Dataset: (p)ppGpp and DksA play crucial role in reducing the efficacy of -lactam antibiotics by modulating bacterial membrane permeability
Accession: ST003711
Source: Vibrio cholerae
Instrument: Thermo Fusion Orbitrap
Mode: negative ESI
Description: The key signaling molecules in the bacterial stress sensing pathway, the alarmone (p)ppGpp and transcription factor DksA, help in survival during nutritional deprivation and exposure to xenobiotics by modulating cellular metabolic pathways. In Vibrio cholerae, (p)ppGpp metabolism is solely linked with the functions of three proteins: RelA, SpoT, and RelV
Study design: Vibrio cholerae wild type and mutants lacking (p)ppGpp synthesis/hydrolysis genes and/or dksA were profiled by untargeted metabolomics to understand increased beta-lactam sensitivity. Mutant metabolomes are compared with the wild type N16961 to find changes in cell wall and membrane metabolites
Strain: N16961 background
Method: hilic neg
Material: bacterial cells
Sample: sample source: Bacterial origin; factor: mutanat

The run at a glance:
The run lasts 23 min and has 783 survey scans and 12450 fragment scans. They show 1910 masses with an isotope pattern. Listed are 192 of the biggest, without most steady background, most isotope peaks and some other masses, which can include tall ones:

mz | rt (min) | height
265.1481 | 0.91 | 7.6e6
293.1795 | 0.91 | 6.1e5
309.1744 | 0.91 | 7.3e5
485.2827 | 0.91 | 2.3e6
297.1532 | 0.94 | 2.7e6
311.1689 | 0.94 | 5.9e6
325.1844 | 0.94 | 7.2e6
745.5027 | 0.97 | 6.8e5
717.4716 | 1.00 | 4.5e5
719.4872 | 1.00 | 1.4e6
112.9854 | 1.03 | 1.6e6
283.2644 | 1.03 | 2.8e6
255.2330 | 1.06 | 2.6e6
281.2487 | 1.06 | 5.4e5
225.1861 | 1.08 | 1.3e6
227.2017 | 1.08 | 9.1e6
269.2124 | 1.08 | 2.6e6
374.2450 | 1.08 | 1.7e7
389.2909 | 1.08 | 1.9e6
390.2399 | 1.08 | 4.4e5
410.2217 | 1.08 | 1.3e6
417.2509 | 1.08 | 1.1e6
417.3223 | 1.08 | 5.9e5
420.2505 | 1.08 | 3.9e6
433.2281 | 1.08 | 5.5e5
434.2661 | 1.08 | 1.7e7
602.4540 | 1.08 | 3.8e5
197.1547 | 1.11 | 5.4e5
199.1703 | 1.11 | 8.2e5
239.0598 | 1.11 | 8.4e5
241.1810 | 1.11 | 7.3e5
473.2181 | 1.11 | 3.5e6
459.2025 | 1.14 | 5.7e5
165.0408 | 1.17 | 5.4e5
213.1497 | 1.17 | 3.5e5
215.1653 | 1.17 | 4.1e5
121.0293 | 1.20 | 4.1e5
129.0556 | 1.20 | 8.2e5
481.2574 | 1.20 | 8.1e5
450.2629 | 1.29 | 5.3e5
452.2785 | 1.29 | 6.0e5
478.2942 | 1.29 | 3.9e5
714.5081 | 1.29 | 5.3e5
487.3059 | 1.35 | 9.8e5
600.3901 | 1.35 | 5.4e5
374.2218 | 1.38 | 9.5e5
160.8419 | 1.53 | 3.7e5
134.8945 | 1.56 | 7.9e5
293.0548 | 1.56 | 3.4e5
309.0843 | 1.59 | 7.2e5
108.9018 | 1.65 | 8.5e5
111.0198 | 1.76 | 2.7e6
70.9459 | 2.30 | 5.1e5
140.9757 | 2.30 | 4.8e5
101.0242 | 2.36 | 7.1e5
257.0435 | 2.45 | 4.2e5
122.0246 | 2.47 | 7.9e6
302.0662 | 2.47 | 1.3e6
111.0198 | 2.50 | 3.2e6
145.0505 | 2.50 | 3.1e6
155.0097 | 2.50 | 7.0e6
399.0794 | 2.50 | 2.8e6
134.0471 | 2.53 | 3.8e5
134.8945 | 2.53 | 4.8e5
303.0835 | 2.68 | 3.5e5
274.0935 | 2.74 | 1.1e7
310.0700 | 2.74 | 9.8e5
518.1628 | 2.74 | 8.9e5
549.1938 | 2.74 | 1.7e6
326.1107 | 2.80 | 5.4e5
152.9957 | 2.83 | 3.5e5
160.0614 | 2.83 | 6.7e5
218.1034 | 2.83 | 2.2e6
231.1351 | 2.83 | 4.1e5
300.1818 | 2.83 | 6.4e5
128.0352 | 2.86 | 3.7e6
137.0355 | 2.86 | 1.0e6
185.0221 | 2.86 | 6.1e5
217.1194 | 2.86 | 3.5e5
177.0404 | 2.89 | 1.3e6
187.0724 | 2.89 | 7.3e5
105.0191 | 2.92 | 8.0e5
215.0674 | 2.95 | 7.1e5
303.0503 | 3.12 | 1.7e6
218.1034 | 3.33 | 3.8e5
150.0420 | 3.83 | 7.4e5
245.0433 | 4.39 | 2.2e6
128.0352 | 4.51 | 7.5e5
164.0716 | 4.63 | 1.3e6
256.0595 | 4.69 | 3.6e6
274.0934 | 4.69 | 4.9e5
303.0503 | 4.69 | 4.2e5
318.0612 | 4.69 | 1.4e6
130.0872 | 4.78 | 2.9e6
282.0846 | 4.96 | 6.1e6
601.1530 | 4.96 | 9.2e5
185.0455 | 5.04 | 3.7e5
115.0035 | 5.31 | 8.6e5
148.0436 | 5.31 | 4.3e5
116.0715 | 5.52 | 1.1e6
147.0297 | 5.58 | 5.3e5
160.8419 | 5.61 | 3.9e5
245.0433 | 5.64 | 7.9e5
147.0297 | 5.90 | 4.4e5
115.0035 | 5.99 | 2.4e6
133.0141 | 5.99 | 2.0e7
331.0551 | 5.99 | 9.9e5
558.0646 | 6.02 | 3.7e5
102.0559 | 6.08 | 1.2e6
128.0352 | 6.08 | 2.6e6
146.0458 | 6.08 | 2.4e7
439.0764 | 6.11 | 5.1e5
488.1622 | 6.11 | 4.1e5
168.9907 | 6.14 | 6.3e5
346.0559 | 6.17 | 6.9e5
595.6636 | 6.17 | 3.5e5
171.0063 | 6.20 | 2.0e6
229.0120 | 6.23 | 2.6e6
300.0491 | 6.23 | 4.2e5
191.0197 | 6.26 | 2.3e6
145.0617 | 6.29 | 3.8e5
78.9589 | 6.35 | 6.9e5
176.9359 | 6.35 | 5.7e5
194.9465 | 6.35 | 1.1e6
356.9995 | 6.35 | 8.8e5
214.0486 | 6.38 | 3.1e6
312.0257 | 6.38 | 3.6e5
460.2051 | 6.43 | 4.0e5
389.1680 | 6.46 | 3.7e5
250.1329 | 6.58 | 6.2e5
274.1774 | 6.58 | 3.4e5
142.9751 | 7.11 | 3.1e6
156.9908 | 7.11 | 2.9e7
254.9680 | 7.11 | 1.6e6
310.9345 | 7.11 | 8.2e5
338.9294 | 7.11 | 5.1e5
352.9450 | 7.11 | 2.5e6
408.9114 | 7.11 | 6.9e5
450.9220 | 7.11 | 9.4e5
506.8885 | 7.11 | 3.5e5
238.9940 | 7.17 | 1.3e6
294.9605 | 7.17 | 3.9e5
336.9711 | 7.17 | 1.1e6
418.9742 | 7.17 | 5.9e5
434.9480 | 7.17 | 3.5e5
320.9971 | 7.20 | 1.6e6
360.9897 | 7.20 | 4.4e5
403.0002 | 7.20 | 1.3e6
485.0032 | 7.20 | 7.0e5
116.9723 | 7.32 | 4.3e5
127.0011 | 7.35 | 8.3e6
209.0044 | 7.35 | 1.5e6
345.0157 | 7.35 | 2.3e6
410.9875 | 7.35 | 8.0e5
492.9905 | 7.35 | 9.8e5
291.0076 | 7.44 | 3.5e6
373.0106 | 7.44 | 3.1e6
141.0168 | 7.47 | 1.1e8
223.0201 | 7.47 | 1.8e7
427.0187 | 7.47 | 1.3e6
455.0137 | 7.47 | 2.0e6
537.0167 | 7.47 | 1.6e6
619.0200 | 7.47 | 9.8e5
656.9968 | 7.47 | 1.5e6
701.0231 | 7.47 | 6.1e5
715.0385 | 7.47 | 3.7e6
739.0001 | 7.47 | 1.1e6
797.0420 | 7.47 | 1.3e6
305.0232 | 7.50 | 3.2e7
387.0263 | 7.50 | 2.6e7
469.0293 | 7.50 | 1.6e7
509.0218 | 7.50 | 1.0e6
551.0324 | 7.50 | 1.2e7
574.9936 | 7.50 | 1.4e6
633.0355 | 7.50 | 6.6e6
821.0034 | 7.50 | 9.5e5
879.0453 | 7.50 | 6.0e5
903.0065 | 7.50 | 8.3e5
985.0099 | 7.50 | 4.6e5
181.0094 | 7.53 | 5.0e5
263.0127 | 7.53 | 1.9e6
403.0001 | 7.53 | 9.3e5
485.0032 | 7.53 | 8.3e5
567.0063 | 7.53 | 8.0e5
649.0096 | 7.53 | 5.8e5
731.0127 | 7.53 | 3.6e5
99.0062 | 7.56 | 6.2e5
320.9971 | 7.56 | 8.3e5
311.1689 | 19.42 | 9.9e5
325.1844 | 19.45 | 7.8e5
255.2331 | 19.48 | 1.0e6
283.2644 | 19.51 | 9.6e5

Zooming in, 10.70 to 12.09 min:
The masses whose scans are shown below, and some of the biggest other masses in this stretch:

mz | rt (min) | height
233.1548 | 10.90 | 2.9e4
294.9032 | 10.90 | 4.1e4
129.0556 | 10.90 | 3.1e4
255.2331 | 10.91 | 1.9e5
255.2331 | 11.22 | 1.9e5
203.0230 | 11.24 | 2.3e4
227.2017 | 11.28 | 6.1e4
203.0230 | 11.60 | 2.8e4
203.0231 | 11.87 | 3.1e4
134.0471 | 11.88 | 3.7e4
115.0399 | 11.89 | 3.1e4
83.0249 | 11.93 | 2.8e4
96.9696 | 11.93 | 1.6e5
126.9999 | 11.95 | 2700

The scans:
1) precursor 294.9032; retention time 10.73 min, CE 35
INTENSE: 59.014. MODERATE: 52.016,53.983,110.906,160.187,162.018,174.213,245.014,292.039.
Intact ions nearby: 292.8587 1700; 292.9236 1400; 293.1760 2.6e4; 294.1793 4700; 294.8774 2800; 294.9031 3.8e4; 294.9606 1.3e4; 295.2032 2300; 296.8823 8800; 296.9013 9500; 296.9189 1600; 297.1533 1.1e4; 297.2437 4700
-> Likely salt cluster ion: C4H6O8ClK2-. A better scan would help confirm this. (p = 0.95)

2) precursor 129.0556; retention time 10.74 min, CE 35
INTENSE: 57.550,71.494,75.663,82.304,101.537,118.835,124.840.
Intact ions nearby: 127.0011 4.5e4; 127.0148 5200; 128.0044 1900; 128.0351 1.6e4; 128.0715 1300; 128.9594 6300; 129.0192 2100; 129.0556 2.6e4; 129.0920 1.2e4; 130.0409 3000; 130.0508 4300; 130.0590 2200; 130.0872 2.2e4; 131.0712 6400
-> Composition C6H9O3-; not identified further. A better scan would help confirm this. Much of the strong signal is not assigned to this ion.

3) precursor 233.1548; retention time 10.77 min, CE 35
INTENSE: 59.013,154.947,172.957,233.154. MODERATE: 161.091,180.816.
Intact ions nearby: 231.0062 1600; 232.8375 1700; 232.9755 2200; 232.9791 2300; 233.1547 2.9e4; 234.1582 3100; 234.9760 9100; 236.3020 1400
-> Composition C15H21O2-; not identified further.

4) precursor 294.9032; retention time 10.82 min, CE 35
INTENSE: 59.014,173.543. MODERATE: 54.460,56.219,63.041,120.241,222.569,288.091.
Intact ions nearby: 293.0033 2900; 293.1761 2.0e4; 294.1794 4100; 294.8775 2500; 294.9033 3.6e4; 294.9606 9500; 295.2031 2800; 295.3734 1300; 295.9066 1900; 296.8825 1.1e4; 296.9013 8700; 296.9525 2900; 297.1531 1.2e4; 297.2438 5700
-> Likely salt cluster ion: C4H6O8ClK2-. A better scan would help confirm this. (p = 0.95)

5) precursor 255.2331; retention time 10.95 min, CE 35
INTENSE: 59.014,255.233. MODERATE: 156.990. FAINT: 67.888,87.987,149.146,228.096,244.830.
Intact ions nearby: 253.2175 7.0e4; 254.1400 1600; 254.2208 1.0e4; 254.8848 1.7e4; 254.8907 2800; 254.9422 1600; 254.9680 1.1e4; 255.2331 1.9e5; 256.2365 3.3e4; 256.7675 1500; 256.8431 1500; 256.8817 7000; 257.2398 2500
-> Composition C16H31O2-; not identified further. (p = 1.00).
Candidates for C16H32O2 [M-H]-, with the chance of each: Tetradecyl acetate, CCCCCCCCCCCCCCOC(C)=O (0.14); tetradecan-2-yl acetate, CCCCCCCCCCCCC(C)OC(C)=O (0.04); tetradecan-5-yl acetate, CCCCCCCCCC(CCCC)OC(C)=O (0.03); something else (0.79)
Peak formulas, by exact mass: 59.014 = C2H3O2-; 255.233 = C16H31O2- (precursor)

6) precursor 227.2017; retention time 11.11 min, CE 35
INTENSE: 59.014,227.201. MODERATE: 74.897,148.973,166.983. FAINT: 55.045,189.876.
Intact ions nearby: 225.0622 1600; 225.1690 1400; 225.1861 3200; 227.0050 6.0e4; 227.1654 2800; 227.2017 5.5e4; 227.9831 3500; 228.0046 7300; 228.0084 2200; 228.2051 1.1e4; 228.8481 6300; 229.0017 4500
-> C14H27O2-; most likely C14H28O2 as [M-H]-. No structure assigned. (p = 0.94). Class: Fatty Acyls.
Candidates for C14H28O2 [M-H]-, with the chance of each: Dodecyl acetate, CCCCCCCCCCCCOC(C)=O (0.11); Myristic acid, CCCCCCCCCCCCCC(=O)O (0.10); something else (0.79)
Peak formulas, by exact mass: 59.014 = C2H3O2-; 227.201 = C14H27O2- (precursor)

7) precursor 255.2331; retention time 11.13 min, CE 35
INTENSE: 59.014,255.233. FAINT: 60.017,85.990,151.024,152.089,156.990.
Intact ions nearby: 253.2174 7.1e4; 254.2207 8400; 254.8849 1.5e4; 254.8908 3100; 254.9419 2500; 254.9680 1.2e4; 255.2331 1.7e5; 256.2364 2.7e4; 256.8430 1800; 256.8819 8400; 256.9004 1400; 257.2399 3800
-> C16H31O2-; most likely C16H32O2 as [M-H]-. No structure assigned. (p = 0.94). Class: Fatty Acyls.
Peak formulas, by exact mass: 59.014 = C2H3O2-; 255.233 = C16H31O2- (precursor)

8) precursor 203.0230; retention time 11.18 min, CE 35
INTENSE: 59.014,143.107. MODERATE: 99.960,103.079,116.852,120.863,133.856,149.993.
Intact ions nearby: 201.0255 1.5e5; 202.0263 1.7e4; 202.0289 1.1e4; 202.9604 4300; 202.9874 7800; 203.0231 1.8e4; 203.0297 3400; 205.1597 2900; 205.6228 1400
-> No confident match or formula.

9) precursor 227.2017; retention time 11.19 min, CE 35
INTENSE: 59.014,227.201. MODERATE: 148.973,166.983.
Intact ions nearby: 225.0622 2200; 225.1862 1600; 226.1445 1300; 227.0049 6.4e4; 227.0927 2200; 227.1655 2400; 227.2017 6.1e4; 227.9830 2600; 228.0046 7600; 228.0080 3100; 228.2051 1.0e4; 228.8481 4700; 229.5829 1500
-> C14H27O2-; most likely C14H28O2 as [M-H]-. No structure assigned. (p = 0.94). Class: Fatty Acyls.
Candidates for C14H28O2 [M-H]-, with the chance of each: Dodecyl acetate, CCCCCCCCCCCCOC(C)=O (0.11); Myristic acid, CCCCCCCCCCCCCC(=O)O (0.10); something else (0.79)
Peak formulas, by exact mass: 59.014 = C2H3O2-; 227.201 = C14H27O2- (precursor)

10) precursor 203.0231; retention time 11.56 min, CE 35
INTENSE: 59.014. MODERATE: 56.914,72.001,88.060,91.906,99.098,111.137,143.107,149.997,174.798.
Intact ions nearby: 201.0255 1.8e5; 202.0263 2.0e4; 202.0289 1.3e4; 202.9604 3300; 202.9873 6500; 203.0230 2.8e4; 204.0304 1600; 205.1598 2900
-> Unassigned.

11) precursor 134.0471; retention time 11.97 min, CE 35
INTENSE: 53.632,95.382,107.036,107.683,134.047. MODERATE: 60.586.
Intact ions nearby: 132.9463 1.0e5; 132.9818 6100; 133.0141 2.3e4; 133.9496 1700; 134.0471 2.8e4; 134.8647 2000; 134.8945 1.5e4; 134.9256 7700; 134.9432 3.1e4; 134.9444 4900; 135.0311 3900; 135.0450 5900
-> Composition C5H4N5-; not identified further. A better scan would help confirm this.

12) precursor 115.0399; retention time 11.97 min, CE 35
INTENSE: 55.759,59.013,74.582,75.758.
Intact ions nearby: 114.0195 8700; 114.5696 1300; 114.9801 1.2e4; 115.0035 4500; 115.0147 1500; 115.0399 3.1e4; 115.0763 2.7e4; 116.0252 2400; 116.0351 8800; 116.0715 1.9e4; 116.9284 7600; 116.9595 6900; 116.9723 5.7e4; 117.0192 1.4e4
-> Composition C5H7O3-; not identified further. A better scan would help confirm this. Much of the strong signal is not assigned to this ion. The spectrum may be mixed.

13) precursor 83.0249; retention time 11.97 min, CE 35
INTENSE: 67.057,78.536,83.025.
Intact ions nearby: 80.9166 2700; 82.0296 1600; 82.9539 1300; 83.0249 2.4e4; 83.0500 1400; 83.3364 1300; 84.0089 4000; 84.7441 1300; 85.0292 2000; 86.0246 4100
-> Best ion formula, uncertain: C3H3N2O-. A better scan would help confirm this. Much of the strong signal is not assigned to this ion.

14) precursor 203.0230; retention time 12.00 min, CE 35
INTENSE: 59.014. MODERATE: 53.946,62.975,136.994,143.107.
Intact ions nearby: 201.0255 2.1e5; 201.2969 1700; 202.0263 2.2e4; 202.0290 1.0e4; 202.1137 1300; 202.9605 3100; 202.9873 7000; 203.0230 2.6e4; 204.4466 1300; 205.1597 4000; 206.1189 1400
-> Ranked ion formulas (unconfirmed): C7H8ClN2O3-, score 0.26.

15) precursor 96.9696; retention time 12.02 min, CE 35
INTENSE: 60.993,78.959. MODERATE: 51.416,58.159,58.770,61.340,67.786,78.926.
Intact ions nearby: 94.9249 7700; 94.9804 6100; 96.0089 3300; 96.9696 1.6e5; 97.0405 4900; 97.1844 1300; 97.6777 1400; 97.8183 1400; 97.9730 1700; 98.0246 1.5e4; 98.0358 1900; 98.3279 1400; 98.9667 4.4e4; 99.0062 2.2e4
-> CH2ClO3-; most likely CH3ClO3 as [M-H]-. No structure assigned. A better scan would help confirm this. (p = 0.78).
Candidates, with the chance of each: chloromethanetriol, OC(O)(O)Cl as [M-H]- (0.23); Carbonic acid, O=C(O)O as [M+Cl]- (0.06); something else (0.71)
Peak formulas, by exact mass: 60.993 = CHO3- (loss of HCl); 78.959 = CClO2- (loss of H2O)

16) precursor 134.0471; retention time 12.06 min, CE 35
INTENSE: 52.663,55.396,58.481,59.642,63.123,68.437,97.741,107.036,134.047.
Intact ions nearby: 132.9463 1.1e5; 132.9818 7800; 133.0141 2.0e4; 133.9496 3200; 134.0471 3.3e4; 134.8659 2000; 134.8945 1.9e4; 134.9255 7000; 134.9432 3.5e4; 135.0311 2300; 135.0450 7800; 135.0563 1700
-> Composition C5H4N5-; not identified further. A better scan would help confirm this. Much of the strong signal is not assigned to this ion.

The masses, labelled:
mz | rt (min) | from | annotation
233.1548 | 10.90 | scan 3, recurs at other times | probably C15H21O2- (perhaps background, or a peak's tail)
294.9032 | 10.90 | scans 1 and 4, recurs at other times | probably a salt cluster ion (perhaps background, or a peak's tail)
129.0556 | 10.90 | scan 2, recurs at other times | probably C6H9O3- (the spectrum may be mixed) (perhaps background, or a peak's tail)
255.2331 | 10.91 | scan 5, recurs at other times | C16H31O2- (perhaps background, or a peak's tail)
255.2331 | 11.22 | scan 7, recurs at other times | probably C16H32O2 [M-H]- (perhaps background, or a peak's tail)
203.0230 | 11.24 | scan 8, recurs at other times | no label (perhaps background, or a peak's tail)
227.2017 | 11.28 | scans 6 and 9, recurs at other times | probably C14H28O2 [M-H]- (perhaps background, or a peak's tail)
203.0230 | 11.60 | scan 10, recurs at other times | no label (perhaps background, or a peak's tail)
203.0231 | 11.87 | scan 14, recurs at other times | no label (perhaps background, or a peak's tail)
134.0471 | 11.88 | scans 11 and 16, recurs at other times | probably C5H4N5- (perhaps background, or a peak's tail)
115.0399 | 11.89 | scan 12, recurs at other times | probably C5H7O3- (the spectrum may be mixed) (perhaps background, or a peak's tail)
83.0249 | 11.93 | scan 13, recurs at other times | tentatively C3H3N2O- (the spectrum may be mixed) (perhaps background, or a peak's tail)
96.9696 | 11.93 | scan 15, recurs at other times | probably CH3ClO3 [M-H]- (perhaps background, or a peak's tail)
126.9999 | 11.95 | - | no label